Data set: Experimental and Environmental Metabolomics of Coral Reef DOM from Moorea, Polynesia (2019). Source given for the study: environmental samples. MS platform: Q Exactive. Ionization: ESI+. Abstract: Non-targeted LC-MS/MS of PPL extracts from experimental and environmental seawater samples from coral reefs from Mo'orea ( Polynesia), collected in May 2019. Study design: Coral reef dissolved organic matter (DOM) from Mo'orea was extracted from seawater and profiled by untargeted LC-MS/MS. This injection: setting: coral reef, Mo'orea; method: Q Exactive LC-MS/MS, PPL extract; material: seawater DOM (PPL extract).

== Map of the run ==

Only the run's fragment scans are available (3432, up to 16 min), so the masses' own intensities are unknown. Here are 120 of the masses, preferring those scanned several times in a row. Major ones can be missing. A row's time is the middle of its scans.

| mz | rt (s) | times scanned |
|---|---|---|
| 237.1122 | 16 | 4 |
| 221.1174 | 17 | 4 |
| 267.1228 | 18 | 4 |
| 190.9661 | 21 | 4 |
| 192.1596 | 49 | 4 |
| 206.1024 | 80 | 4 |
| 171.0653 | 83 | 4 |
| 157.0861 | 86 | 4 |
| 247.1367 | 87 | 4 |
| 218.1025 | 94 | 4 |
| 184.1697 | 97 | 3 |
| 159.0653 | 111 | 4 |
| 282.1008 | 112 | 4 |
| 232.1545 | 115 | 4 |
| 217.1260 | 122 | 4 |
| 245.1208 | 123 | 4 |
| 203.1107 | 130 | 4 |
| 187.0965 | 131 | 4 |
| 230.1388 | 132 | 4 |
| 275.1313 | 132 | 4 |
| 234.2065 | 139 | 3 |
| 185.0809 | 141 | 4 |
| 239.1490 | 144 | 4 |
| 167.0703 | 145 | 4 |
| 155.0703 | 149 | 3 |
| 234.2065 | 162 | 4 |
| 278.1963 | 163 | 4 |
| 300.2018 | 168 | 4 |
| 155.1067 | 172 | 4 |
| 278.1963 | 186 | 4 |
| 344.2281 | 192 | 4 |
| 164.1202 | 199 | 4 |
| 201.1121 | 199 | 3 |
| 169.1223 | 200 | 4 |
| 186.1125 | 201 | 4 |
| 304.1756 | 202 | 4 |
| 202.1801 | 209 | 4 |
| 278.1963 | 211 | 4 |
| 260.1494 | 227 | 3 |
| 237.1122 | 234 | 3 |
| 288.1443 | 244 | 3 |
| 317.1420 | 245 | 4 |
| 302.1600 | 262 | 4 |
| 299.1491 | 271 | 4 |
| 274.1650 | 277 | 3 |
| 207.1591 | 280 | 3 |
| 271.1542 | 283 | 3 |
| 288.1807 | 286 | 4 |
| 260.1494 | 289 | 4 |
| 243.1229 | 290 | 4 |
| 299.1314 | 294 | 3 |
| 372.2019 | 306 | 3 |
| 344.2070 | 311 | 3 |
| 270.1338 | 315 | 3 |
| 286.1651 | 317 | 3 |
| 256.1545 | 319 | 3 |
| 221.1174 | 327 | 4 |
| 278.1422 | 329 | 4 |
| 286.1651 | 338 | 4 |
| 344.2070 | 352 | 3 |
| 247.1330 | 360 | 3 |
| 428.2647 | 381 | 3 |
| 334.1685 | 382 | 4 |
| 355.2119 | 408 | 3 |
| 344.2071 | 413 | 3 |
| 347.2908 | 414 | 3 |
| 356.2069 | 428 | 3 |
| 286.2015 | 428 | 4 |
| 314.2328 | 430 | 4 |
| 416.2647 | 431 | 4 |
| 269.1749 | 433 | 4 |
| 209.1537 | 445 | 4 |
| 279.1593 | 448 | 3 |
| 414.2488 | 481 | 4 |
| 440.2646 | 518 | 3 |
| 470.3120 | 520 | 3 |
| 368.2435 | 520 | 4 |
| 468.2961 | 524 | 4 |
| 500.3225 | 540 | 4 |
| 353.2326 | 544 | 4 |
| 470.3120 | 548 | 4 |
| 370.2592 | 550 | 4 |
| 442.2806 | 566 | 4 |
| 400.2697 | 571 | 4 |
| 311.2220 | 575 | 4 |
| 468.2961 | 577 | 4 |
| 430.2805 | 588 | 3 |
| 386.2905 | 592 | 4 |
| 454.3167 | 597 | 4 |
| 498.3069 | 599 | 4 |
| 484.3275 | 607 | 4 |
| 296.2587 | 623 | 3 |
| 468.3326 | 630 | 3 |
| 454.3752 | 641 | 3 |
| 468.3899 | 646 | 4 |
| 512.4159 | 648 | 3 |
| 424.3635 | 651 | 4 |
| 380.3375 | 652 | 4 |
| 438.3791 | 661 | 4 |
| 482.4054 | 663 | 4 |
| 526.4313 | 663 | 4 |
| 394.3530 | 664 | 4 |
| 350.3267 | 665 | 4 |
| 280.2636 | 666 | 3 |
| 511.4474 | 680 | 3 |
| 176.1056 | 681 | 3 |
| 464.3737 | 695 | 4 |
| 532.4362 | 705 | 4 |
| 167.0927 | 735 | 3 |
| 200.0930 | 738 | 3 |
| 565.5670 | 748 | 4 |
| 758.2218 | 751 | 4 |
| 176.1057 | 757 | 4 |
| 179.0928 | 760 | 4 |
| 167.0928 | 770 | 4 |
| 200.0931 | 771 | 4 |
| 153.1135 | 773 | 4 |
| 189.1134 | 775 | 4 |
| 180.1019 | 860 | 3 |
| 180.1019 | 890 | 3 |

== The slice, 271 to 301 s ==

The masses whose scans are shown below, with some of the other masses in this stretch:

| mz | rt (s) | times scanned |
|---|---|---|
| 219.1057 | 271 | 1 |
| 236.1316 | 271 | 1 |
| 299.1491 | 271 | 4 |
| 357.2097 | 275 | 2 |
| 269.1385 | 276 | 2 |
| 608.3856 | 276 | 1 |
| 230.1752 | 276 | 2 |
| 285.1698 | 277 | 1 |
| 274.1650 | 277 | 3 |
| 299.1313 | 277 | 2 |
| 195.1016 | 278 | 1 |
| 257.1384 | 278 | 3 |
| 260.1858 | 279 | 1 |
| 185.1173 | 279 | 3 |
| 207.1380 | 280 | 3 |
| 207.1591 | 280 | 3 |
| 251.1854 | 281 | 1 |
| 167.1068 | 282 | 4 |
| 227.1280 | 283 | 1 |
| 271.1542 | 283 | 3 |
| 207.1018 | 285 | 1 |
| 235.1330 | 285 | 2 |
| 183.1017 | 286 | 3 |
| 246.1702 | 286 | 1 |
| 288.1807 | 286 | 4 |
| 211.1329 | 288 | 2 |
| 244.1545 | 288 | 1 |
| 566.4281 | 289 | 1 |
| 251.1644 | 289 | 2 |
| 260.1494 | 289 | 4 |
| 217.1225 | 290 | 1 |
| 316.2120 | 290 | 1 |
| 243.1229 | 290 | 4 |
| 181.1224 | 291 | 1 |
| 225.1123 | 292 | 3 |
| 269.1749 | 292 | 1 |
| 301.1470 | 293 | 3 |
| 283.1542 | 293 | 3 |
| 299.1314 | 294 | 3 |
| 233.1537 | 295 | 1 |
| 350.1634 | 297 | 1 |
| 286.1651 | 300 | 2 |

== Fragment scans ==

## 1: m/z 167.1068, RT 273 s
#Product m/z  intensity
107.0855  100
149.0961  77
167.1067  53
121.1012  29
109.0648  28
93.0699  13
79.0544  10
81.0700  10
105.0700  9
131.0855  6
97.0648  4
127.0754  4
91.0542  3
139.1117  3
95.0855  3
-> The ion is C10H15O2+. Possibly formed in the source. (p = 1.00).
Annotated peaks:
  79.0544 = C6H7+ loss of C4H8O2
  81.0700 = C6H9+ loss of C4H6O2
  93.0699 = C7H9+ loss of C3H6O2
  105.0700 = C8H9+ loss of C2H6O2
  107.0855 = C8H11+ loss of C2H4O2
  109.0648 = C7H9O+ loss of C3H6O
  131.0855 = C10H11+ loss of 2 H2O

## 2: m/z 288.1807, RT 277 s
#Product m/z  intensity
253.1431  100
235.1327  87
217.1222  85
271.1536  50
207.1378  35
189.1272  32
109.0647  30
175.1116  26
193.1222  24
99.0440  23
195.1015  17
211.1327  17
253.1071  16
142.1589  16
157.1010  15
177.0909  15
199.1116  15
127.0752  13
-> The ion is C14H26NO5+. (p = 1.00).
Annotated peaks:
  99.0440 = C5H7O2+
  109.0647 = C7H9O+
  157.1010 = C12H13+
  175.1116 = C12H15O+
  177.0909 = C11H13O2+
  189.1272 = C13H17O+
  193.1222 = C12H17O2+
  195.1015 = C11H15O3+
  199.1116 = C14H15O+
  207.1378 = C13H19O2+
  211.1327 = C12H19O3+ loss of C2H7NO2
  217.1222 = C14H17O2+
  235.1327 = C14H19O3+ loss of 2 H2O + NH3
  253.1431 = C14H21O4+ loss of H2O + NH3
  271.1536 = C14H23O5+ loss of NH3

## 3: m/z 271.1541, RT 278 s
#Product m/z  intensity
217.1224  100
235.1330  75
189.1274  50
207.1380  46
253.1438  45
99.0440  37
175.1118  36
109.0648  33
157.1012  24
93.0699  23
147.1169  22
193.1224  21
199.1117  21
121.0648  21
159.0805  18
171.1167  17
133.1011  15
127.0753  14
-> The ion is C14H23O5+. (p = 1.00).
Annotated peaks:
  93.0699 = C7H9+
  99.0440 = C5H7O2+
  109.0648 = C7H9O+
  147.1169 = C11H15+
  157.1012 = C12H13+
  159.0805 = C11H11O+
  171.1167 = C13H15+
  175.1118 = C12H15O+
  189.1274 = C13H17O+
  193.1224 = C12H17O2+ loss of C2H6O3
  199.1117 = C14H15O+
  207.1380 = C13H19O2+ loss of CH2O2 + H2O
  217.1224 = C14H17O2+ loss of 3 H2O
  235.1330 = C14H19O3+ loss of 2 H2O
  253.1438 = C14H21O4+ loss of H2O

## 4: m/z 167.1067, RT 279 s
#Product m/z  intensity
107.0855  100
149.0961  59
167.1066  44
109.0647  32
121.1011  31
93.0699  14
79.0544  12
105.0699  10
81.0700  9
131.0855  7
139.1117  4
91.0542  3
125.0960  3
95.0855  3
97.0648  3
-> The ion is C10H15O2+. Possibly formed in the source. (p = 1.00).
Annotated peaks:
  79.0544 = C6H7+ loss of C4H8O2
  81.0700 = C6H9+ loss of C4H6O2
  93.0699 = C7H9+ loss of C3H6O2
  105.0699 = C8H9+ loss of C2H6O2
  107.0855 = C8H11+ loss of C2H4O2
  109.0647 = C7H9O+ loss of C3H6O
  131.0855 = C10H11+ loss of 2 H2O
  139.1117 = C9H15O+ loss of CO

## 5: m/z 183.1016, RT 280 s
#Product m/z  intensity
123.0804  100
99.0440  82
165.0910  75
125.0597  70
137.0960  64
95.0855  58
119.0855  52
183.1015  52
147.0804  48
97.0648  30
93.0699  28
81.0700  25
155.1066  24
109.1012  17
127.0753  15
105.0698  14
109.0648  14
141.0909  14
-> The ion is C10H15O3+. (p = 1.00).
Annotated peaks:
  81.0700 = C6H9+
  93.0699 = C7H9+ loss of C3H6O3
  95.0855 = C7H11+ loss of C3H4O3
  97.0648 = C6H9O+ loss of C4H6O2
  99.0440 = C5H7O2+ loss of C5H8O
  105.0698 = C8H9+ loss of C2H6O3
  109.0648 = C7H9O+ loss of C3H6O2
  109.1012 = C8H13+ loss of C2H2O3
  119.0855 = C9H11+ loss of CH2O2 + H2O
  141.0909 = C8H13O2+ loss of C2H2O
  147.0804 = C10H11O+ loss of 2 H2O
  155.1066 = C9H15O2+ loss of CO
  183.1015 = precursor

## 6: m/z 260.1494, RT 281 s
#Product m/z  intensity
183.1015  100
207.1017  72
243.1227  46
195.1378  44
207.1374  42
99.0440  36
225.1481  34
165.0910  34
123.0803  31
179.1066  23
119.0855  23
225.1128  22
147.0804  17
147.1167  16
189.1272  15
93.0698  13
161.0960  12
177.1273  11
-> The ion is C12H22NO5+. (p = 1.00).
Annotated peaks:
  93.0698 = C7H9+
  99.0440 = C5H7O2+
  119.0855 = C9H11+
  147.0804 = C10H11O+
  147.1167 = C11H15+
  161.0960 = C11H13O+
  179.1066 = C11H15O2+
  183.1015 = C10H15O3+ loss of C2H7NO2
  207.1017 = C12H15O3+ loss of 2 H2O + NH3
  225.1128 = C12H17O4+ loss of H2O + NH3
  243.1227 = C12H19O5+ loss of NH3

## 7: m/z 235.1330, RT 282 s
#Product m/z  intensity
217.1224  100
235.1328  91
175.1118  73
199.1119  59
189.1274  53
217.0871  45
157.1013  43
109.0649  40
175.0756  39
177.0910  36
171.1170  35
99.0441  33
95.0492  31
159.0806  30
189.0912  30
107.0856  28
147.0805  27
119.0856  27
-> The ion is C14H19O3+. (p = 1.00).
Annotated peaks:
  95.0492 = C6H7O+
  99.0441 = C5H7O2+
  107.0856 = C8H11+
  109.0649 = C7H9O+
  119.0856 = C9H11+
  147.0805 = C10H11O+ loss of C4H8O2
  157.1013 = C12H13+ loss of C2H6O3
  159.0806 = C11H11O+ loss of C3H8O2
  171.1170 = C13H15+ loss of CH2O2 + H2O
  175.0756 = C11H11O2+ loss of C3H8O
  175.1118 = C12H15O+ loss of C2H4O2
  177.0910 = C11H13O2+ loss of C3H6O
  189.0912 = C12H13O2+ loss of C2H6O
  189.1274 = C13H17O+ loss of CH2O2
  199.1119 = C14H15O+ loss of 2 H2O
  217.1224 = C14H17O2+ loss of H2O
  235.1328 = precursor

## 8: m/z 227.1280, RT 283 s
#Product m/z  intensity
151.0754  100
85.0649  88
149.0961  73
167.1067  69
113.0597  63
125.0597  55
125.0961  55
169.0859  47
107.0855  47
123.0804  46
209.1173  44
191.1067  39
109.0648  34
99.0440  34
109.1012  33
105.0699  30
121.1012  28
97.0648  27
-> The ion is C12H19O4+. (p = 1.00).
Annotated peaks:
  85.0649 = C5H9O+
  97.0648 = C6H9O+
  99.0440 = C5H7O2+
  105.0699 = C8H9+
  107.0855 = C8H11+
  109.0648 = C7H9O+
  109.1012 = C8H13+
  113.0597 = C6H9O2+
  151.0754 = C9H11O2+ loss of C3H8O2
  169.0859 = C9H13O3+ loss of C3H6O
  191.1067 = C12H15O2+ loss of 2 H2O
  209.1173 = C12H17O3+ loss of H2O

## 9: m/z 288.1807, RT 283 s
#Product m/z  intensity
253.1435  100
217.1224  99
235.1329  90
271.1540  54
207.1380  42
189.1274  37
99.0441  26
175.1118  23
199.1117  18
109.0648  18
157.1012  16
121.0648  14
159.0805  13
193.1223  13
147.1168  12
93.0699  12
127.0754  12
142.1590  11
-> C14H26NO5+; most likely C14H22O5 as [M+NH4]+. No structure assigned. (p = 1.00).
Annotated peaks:
  93.0699 = C7H9+
  99.0441 = C5H7O2+
  109.0648 = C7H9O+
  147.1168 = C11H15+
  157.1012 = C12H13+
  159.0805 = C11H11O+
  175.1118 = C12H15O+
  189.1274 = C13H17O+
  193.1223 = C12H17O2+
  199.1117 = C14H15O+
  207.1380 = C13H19O2+
  217.1224 = C14H17O2+
  235.1329 = C14H19O3+ loss of 2 H2O + NH3
  253.1435 = C14H21O4+ loss of H2O + NH3
  271.1540 = C14H23O5+ loss of NH3

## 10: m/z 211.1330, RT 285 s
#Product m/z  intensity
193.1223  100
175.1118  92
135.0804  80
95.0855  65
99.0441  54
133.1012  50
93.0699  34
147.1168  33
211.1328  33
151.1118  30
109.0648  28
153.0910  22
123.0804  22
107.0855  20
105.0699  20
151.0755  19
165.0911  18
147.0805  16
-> The ion is C12H19O3+. (p = 1.00).
Annotated peaks:
  93.0699 = C7H9+
  95.0855 = C7H11+
  99.0441 = C5H7O2+
  105.0699 = C8H9+
  107.0855 = C8H11+
  109.0648 = C7H9O+
  147.0805 = C10H11O+
  147.1168 = C11H15+ loss of CH2O2 + H2O
  151.0755 = C9H11O2+ loss of C3H8O
  151.1118 = C10H15O+ loss of C2H4O2
  175.1118 = C12H15O+ loss of 2 H2O
  193.1223 = C12H17O2+ loss of H2O
  211.1328 = precursor

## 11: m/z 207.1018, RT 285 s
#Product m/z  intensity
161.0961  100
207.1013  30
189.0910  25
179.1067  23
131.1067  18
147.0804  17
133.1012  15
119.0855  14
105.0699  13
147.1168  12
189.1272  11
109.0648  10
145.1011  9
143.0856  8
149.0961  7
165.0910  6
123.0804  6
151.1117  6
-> The ion is C12H15O3+. (p = 1.00).
Annotated peaks:
  105.0699 = C8H9+
  109.0648 = C7H9O+ loss of C5H6O2
  119.0855 = C9H11+ loss of C3H4O3
  143.0856 = C11H11+ loss of CH2O2 + H2O
  147.0804 = C10H11O+ loss of C2H4O2
  151.1117 = C10H15O+ loss of C2O2
  161.0961 = C11H13O+ loss of CH2O2
  179.1067 = C11H15O2+ loss of CO
  189.0910 = C12H13O2+ loss of H2O
  207.1013 = precursor

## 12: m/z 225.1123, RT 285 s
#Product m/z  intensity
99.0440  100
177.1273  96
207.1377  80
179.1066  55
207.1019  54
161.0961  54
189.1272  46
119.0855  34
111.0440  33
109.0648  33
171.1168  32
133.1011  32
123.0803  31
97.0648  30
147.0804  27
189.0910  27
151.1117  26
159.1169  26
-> The ion is C12H17O4+. (p = 1.00).
Annotated peaks:
  97.0648 = C6H9O+
  99.0440 = C5H7O2+
  109.0648 = C7H9O+
  111.0440 = C6H7O2+
  119.0855 = C9H11+
  147.0804 = C10H11O+ loss of C2H6O3
  151.1117 = C10H15O+ loss of C2H2O3
  161.0961 = C11H13O+ loss of CH2O2 + H2O
  179.1066 = C11H15O2+ loss of CH2O2
  189.0910 = C12H13O2+ loss of 2 H2O
  207.1019 = C12H15O3+ loss of H2O

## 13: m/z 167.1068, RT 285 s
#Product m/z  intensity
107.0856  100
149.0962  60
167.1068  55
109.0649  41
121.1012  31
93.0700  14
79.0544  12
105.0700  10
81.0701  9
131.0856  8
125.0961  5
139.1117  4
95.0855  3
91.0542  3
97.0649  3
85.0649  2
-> The ion is C10H15O2+. Possibly formed in the source. (p = 1.00).
Annotated peaks:
  79.0544 = C6H7+ loss of C4H8O2
  81.0701 = C6H9+ loss of C4H6O2
  93.0700 = C7H9+ loss of C3H6O2
  105.0700 = C8H9+ loss of C2H6O2
  107.0856 = C8H11+ loss of C2H4O2
  109.0649 = C7H9O+ loss of C3H6O
  131.0856 = C10H11+ loss of 2 H2O
  139.1117 = C9H15O+ loss of CO

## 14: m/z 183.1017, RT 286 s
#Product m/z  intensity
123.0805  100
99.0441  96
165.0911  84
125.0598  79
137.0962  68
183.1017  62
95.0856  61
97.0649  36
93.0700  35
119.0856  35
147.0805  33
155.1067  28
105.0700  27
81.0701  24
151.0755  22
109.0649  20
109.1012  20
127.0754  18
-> The ion is C10H15O3+. (p = 1.00).
Annotated peaks:
  81.0701 = C6H9+
  93.0700 = C7H9+ loss of C3H6O3
  95.0856 = C7H11+ loss of C3H4O3
  97.0649 = C6H9O+ loss of C4H6O2
  99.0441 = C5H7O2+ loss of C5H8O
  105.0700 = C8H9+ loss of C2H6O3
  109.0649 = C7H9O+ loss of C3H6O2
  109.1012 = C8H13+ loss of C2H2O3
  119.0856 = C9H11+ loss of CH2O2 + H2O
  147.0805 = C10H11O+ loss of 2 H2O
  151.0755 = C9H11O2+ loss of CH4O
  155.1067 = C9H15O2+ loss of CO
  183.1017 = precursor

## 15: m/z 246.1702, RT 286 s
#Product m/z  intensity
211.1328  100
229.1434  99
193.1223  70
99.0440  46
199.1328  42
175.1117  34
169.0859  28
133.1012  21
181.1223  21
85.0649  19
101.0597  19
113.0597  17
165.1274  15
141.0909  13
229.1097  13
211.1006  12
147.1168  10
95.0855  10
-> The ion is C12H24NO4+. (p = 1.00).
Annotated peaks:
  85.0649 = C5H9O+
  95.0855 = C7H11+
  99.0440 = C5H7O2+
  101.0597 = C5H9O2+
  113.0597 = C6H9O2+
  141.0909 = C8H13O2+
  147.1168 = C11H15+
  165.1274 = C11H17O+
  169.0859 = C9H13O3+
  175.1117 = C12H15O+
  181.1223 = C11H17O2+
  193.1223 = C12H17O2+ loss of 2 H2O + NH3
  199.1328 = C11H19O3+ loss of CH5NO
  211.1328 = C12H19O3+ loss of H2O + NH3
  229.1434 = C12H21O4+ loss of NH3

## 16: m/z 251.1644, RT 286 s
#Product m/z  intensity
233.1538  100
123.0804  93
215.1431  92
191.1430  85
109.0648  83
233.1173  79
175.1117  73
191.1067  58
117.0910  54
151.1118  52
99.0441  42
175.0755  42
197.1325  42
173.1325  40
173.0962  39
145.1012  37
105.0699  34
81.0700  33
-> The ion is C15H23O3+. (p = 1.00).
Annotated peaks:
  81.0700 = C6H9+
  99.0441 = C5H7O2+
  105.0699 = C8H9+
  109.0648 = C7H9O+
  117.0910 = C6H13O2+
  151.1118 = C10H15O+
  173.0962 = C12H13O+
  173.1325 = C13H17+ loss of C2H6O3
  175.1117 = C12H15O+ loss of C3H8O2
  191.1067 = C12H15O2+ loss of C3H8O
  191.1430 = C13H19O+ loss of C2H4O2
  197.1325 = C15H17+ loss of 3 H2O
  215.1431 = C15H19O+ loss of 2 H2O
  233.1538 = C15H21O2+ loss of H2O

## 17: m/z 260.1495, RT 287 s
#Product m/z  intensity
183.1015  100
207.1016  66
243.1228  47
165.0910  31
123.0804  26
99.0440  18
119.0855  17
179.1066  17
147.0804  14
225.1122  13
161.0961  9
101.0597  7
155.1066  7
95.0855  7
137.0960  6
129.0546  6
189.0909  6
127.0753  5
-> C12H22NO5+; most likely C12H18O5 as [M+NH4]+. No structure assigned. (p = 0.98).
Annotated peaks:
  95.0855 = C7H11+
  99.0440 = C5H7O2+
  101.0597 = C5H9O2+
  119.0855 = C9H11+
  129.0546 = C6H9O3+
  147.0804 = C10H11O+
  155.1066 = C9H15O2+
  161.0961 = C11H13O+
  179.1066 = C11H15O2+
  183.1015 = C10H15O3+ loss of C2H7NO2
  189.0909 = C12H13O2+
  207.1016 = C12H15O3+ loss of 2 H2O + NH3
  225.1122 = C12H17O4+ loss of H2O + NH3
  243.1228 = C12H19O5+ loss of NH3
Possible structures for C12H18O5 [M+NH4]+ (probability):
  O=C(O)CC1CCC2OC3CC2(CCC3O)O1, p=0.09
  8-hydroxy-2,7-dimethyldeca-2,4-dienedioic acid, CC(=CC=CCC(C)C(O)CC(=O)O)C(=O)O, p=0.04
  other, p=0.87

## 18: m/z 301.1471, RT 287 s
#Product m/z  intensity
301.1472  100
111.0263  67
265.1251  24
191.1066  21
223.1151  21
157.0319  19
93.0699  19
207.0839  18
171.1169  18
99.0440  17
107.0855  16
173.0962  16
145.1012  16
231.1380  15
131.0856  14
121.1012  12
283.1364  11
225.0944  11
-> The ion is best explained as C15H25O4S+.
Annotated peaks:
  93.0699 = C7H9+
  99.0440 = C5H7O2+
  107.0855 = C8H11+
  111.0263 = C6H7S+
  131.0856 = C10H11+
  157.0319 = C7H9O2S+
  171.1169 = C13H15+
  173.0962 = C12H13O+
  191.1066 = C12H15O2+
  207.0839 = C12H15OS+
  223.1151 = C13H19OS+ loss of C2H6O3
  225.0944 = C12H17O2S+ loss of C3H8O2
  231.1380 = C15H19O2+
  265.1251 = C15H21O2S+ loss of 2 H2O
  283.1364 = C15H23O3S+ loss of H2O
  301.1472 = precursor

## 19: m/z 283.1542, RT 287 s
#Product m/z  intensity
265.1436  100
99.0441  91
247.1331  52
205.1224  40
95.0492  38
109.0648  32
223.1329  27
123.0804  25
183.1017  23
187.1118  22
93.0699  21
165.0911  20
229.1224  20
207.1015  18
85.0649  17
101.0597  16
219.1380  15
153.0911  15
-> The ion is C15H23O5+. (p = 1.00).
Annotated peaks:
  85.0649 = C5H9O+
  93.0699 = C7H9+
  95.0492 = C6H7O+
  99.0441 = C5H7O2+
  101.0597 = C5H9O2+
  109.0648 = C7H9O+
  183.1017 = C10H15O3+
  187.1118 = C13H15O+
  205.1224 = C13H17O2+ loss of C2H6O3
  207.1015 = C12H15O3+ loss of C3H8O2
  219.1380 = C14H19O2+ loss of CH2O2 + H2O
  223.1329 = C13H19O3+ loss of C2H4O2
  229.1224 = C15H17O2+ loss of 3 H2O
  247.1331 = C15H19O3+ loss of 2 H2O
  265.1436 = C15H21O4+ loss of H2O

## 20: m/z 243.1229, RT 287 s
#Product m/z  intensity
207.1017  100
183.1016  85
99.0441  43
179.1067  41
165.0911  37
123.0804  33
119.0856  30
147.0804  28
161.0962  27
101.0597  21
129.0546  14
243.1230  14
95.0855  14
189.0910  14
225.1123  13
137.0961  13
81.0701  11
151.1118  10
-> Elutes with scan 17, and the two masses fit one molecule, C12H18O5, as [M+NH4]+ there and [M+H]+ here. That would make the ion C12H19O5+.
Annotated peaks:
  81.0701 = C6H9+
  95.0855 = C7H11+
  99.0441 = C5H7O2+
  101.0597 = C5H9O2+
  119.0856 = C9H11+
  129.0546 = C6H9O3+
  147.0804 = C10H11O+
  151.1118 = C10H15O+ loss of C2H4O4
  161.0962 = C11H13O+
  179.1067 = C11H15O2+ loss of CH2O2 + H2O
  183.1016 = C10H15O3+ loss of C2H4O2
  189.0910 = C12H13O2+ loss of 3 H2O
  207.1017 = C12H15O3+ loss of 2 H2O
  225.1123 = C12H17O4+ loss of H2O
  243.1230 = precursor

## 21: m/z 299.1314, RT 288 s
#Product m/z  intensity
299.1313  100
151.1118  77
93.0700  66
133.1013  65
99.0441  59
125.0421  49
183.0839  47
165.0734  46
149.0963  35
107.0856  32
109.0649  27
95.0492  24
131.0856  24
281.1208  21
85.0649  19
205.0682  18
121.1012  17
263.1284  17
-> The ion is C15H23O4S+. (p = 0.97).
Annotated peaks:
  85.0649 = C5H9O+
  93.0700 = C7H9+
  95.0492 = C6H7O+
  99.0441 = C5H7O2+
  107.0856 = C8H11+
  109.0649 = C7H9O+
  125.0421 = C7H9S+
  131.0856 = C10H11+
  151.1118 = C10H15O+
  165.0734 = C10H13S+
  183.0839 = C10H15OS+
  205.0682 = C12H13OS+
  263.1284 = C15H19O4+
  281.1208 = C15H21O3S+ loss of H2O
  299.1313 = precursor

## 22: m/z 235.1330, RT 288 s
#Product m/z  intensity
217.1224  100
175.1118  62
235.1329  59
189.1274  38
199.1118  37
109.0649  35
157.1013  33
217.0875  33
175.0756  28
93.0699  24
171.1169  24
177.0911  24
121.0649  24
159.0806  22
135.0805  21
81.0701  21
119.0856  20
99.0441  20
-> Elutes with scan 9, and together they fit one molecule, C14H22O5, as [M+NH4]+ there and [M+H-2H2O]+ here. So this ion is probably C14H19O3+.
Annotated peaks:
  81.0701 = C6H9+
  93.0699 = C7H9+
  99.0441 = C5H7O2+
  109.0649 = C7H9O+
  119.0856 = C9H11+
  157.1013 = C12H13+ loss of C2H6O3
  159.0806 = C11H11O+ loss of C3H8O2
  171.1169 = C13H15+ loss of CH2O2 + H2O
  175.0756 = C11H11O2+ loss of C3H8O
  175.1118 = C12H15O+ loss of C2H4O2
  177.0911 = C11H13O2+ loss of C3H6O
  189.1274 = C13H17O+ loss of CH2O2
  199.1118 = C14H15O+ loss of 2 H2O
  217.1224 = C14H17O2+ loss of H2O
  235.1329 = precursor

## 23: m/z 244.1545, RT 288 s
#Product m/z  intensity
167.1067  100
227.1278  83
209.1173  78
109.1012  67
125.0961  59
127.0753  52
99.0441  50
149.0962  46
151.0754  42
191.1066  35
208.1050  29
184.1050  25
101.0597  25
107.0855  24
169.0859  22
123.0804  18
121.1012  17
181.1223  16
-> The ion is C12H22NO4+. (p = 1.00).
Annotated peaks:
  99.0441 = C5H7O2+
  101.0597 = C5H9O2+
  107.0855 = C8H11+
  109.1012 = C8H13+
  151.0754 = C9H11O2+
  169.0859 = C9H13O3+ loss of C3H9NO
  181.1223 = C11H17O2+ loss of CH5NO2
  191.1066 = C12H15O2+ loss of 2 H2O + NH3
  209.1173 = C12H17O3+ loss of H2O + NH3
  227.1278 = C12H19O4+ loss of NH3

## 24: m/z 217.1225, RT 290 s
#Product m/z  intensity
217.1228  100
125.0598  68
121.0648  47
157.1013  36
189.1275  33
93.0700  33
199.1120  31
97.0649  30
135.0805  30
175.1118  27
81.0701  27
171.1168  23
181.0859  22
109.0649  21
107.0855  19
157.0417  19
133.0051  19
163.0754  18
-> The ion is C14H17O2+. (p = 1.00).
Annotated peaks:
  81.0701 = C6H9+
  93.0700 = C7H9+
  97.0649 = C6H9O+
  107.0855 = C8H11+
  109.0649 = C7H9O+
  157.1013 = C12H13+ loss of C2H4O2
  163.0754 = C10H11O2+ loss of C4H6
  171.1168 = C13H15+ loss of CH2O2
  175.1118 = C12H15O+ loss of C2H2O
  189.1275 = C13H17O+ loss of CO
  199.1120 = C14H15O+ loss of H2O
  217.1228 = precursor

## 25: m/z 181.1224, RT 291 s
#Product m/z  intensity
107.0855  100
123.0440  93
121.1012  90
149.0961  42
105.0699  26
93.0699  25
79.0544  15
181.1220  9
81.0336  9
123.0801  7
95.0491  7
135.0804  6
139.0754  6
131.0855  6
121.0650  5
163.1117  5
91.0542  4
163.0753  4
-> The ion is C11H17O2+. (p = 1.00).
Annotated peaks:
  79.0544 = C6H7+
  81.0336 = C5H5O+
  91.0542 = C7H7+ loss of C4H10O2
  93.0699 = C7H9+ loss of C4H8O2
  95.0491 = C6H7O+ loss of C5H10O
  105.0699 = C8H9+ loss of C3H8O2
  107.0855 = C8H11+ loss of C3H6O2
  123.0440 = C7H7O2+ loss of C4H10
  131.0855 = C10H11+
  163.1117 = C11H15O+ loss of H2O
  181.1220 = precursor

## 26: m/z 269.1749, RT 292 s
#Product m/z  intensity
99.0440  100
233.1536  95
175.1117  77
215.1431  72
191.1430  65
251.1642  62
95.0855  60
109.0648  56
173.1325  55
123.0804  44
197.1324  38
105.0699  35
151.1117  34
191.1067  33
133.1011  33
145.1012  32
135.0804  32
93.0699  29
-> The ion is C15H25O4+. (p = 1.00).
Annotated peaks:
  93.0699 = C7H9+
  95.0855 = C7H11+
  99.0440 = C5H7O2+
  105.0699 = C8H9+
  109.0648 = C7H9O+
  151.1117 = C10H15O+
  173.1325 = C13H17+
  175.1117 = C12H15O+
  191.1067 = C12H15O2+
  191.1430 = C13H19O+ loss of C2H6O3
  197.1324 = C15H17+
  215.1431 = C15H19O+ loss of 3 H2O
  233.1536 = C15H21O2+ loss of 2 H2O
  251.1642 = C15H23O3+ loss of H2O

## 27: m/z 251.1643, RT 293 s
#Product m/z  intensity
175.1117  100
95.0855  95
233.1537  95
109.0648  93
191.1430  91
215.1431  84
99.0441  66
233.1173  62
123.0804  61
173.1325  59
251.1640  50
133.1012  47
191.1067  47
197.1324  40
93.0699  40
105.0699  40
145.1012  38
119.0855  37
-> The ion is C15H23O3+. (p = 1.00).
Annotated peaks:
  93.0699 = C7H9+
  95.0855 = C7H11+
  99.0441 = C5H7O2+
  105.0699 = C8H9+
  109.0648 = C7H9O+
  119.0855 = C9H11+
  173.1325 = C13H17+ loss of C2H6O3
  175.1117 = C12H15O+ loss of C3H8O2
  191.1067 = C12H15O2+ loss of C3H8O
  191.1430 = C13H19O+ loss of C2H4O2
  197.1324 = C15H17+ loss of 3 H2O
  215.1431 = C15H19O+ loss of 2 H2O
  233.1537 = C15H21O2+ loss of H2O
  251.1640 = precursor

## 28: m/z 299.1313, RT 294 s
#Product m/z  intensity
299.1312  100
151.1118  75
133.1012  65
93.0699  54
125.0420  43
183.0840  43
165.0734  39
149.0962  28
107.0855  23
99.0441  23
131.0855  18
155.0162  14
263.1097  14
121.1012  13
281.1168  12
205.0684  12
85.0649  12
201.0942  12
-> The ion is C15H23O4S+. (p = 0.97).
Annotated peaks:
  85.0649 = C5H9O+
  93.0699 = C7H9+
  99.0441 = C5H7O2+
  107.0855 = C8H11+
  125.0420 = C7H9S+
  131.0855 = C10H11+
  151.1118 = C10H15O+
  155.0162 = C7H7O2S+
  165.0734 = C10H13S+
  183.0840 = C10H15OS+
  201.0942 = C10H17O2S+ loss of C5H6O2
  205.0684 = C12H13OS+
  263.1097 = C15H19O2S+ loss of 2 H2O
  299.1312 = precursor

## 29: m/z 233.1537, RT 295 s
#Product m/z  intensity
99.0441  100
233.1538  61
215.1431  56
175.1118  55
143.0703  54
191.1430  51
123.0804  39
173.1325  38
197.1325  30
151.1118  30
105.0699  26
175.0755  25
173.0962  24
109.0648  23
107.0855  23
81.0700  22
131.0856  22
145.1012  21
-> The ion is C15H21O2+. (p = 1.00).
Annotated peaks:
  81.0700 = C6H9+
  99.0441 = C5H7O2+
  105.0699 = C8H9+
  107.0855 = C8H11+
  109.0648 = C7H9O+
  131.0856 = C10H11+
  151.1118 = C10H15O+ loss of C5H6O
  173.0962 = C12H13O+ loss of C3H8O
  173.1325 = C13H17+ loss of C2H4O2
  175.0755 = C11H11O2+ loss of C4H10
  175.1118 = C12H15O+ loss of C3H6O
  191.1430 = C13H19O+ loss of C2H2O
  197.1325 = C15H17+ loss of 2 H2O
  215.1431 = C15H19O+ loss of H2O
  233.1538 = precursor

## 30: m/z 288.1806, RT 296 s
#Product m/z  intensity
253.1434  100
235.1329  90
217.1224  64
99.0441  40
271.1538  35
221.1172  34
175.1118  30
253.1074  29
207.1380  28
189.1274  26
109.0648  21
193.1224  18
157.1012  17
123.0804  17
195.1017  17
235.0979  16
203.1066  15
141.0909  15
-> The ion is C14H26NO5+. (p = 1.00).
Annotated peaks:
  99.0441 = C5H7O2+
  109.0648 = C7H9O+
  141.0909 = C8H13O2+
  157.1012 = C12H13+
  175.1118 = C12H15O+
  189.1274 = C13H17O+
  193.1224 = C12H17O2+
  195.1017 = C11H15O3+
  203.1066 = C13H15O2+
  207.1380 = C13H19O2+
  217.1224 = C14H17O2+
  221.1172 = C13H17O3+
  235.1329 = C14H19O3+ loss of 2 H2O + NH3
  253.1434 = C14H21O4+ loss of H2O + NH3
  271.1538 = C14H23O5+ loss of NH3

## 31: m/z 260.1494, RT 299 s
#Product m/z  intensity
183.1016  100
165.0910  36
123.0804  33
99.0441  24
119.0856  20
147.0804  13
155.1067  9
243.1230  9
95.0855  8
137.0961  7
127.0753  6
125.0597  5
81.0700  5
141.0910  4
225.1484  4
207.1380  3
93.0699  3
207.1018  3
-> The ion is C12H22NO5+. (p = 1.00).
Annotated peaks:
  81.0700 = C6H9+
  95.0855 = C7H11+
  99.0441 = C5H7O2+
  119.0856 = C9H11+
  147.0804 = C10H11O+
  155.1067 = C9H15O2+
  183.1016 = C10H15O3+ loss of C2H7NO2
  243.1230 = C12H19O5+ loss of NH3

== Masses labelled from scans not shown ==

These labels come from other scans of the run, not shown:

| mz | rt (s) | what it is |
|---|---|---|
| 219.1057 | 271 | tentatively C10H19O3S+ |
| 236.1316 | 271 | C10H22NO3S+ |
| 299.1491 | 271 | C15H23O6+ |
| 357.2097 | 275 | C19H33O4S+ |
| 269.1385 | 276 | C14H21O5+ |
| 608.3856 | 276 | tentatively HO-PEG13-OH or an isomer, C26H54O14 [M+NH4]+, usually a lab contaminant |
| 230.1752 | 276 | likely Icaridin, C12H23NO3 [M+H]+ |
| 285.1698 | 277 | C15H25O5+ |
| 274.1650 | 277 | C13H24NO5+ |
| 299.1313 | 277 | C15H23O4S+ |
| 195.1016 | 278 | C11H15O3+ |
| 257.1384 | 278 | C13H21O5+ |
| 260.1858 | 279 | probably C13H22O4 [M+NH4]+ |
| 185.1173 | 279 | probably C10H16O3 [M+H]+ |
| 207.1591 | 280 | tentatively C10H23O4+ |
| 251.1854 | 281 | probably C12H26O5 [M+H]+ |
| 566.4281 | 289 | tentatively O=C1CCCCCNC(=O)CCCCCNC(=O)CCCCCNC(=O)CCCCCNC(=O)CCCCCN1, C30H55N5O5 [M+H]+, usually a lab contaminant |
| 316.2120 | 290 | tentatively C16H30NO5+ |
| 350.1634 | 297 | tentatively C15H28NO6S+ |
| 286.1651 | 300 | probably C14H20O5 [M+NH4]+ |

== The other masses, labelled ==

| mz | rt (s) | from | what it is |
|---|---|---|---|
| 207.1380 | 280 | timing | probably [M+H-2H2O]+ of the molecule that gives 260.1858 (C13H22O4) |
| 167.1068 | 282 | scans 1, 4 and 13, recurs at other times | C10H15O2+ (perhaps background, or a peak's tail) |
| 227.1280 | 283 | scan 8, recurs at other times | C12H19O4+ (perhaps background, or a peak's tail) |
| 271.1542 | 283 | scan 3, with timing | probably [M+H]+ of the molecule that gives 288.1807 (C14H22O5) |
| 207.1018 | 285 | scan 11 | C12H15O3+ |
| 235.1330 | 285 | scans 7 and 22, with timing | probably [M+H-2H2O]+ of the molecule that gives 288.1807 (C14H22O5) |
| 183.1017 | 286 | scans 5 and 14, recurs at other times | C10H15O3+ (perhaps background, or a peak's tail) |
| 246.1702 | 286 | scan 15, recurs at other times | C12H24NO4+ (perhaps background, or a peak's tail) |
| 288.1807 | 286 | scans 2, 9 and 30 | probably C14H22O5 [M+NH4]+ |
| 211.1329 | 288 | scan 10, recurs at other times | C12H19O3+ (perhaps background, or a peak's tail) |
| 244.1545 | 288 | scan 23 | C12H22NO4+ |
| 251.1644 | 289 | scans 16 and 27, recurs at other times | C15H23O3+ (perhaps background, or a peak's tail) |
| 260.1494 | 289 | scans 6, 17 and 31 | probably C12H18O5 [M+NH4]+ |
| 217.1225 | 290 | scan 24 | C14H17O2+ |
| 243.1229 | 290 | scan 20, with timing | probably [M+H]+ of the molecule that gives 260.1494 (C12H18O5) |
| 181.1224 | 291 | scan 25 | C11H17O2+ |
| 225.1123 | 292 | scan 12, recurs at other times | C12H17O4+ (perhaps background, or a peak's tail) |
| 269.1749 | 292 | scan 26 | C15H25O4+ |
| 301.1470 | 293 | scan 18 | C15H25O4S+ |
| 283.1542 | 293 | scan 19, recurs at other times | C15H23O5+ (perhaps background, or a peak's tail) |
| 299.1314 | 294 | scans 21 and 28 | C15H23O4S+ |
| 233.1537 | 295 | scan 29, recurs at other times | C15H21O2+ (perhaps background, or a peak's tail) |

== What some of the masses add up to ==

- At 279 s, 2 masses probably come from one molecule, C13H22O4: 260.1858 [M+NH4]+ and 207.1380 [M+H-2H2O]+.
- At 286 s, 3 masses probably come from one molecule, C14H22O5: 288.1807 [M+NH4]+, 271.1542 [M+H]+ and 235.1330 [M+H-2H2O]+.
- At 289 s, 2 masses probably come from one molecule, C12H18O5: 260.1494 [M+NH4]+ and 243.1229 [M+H]+.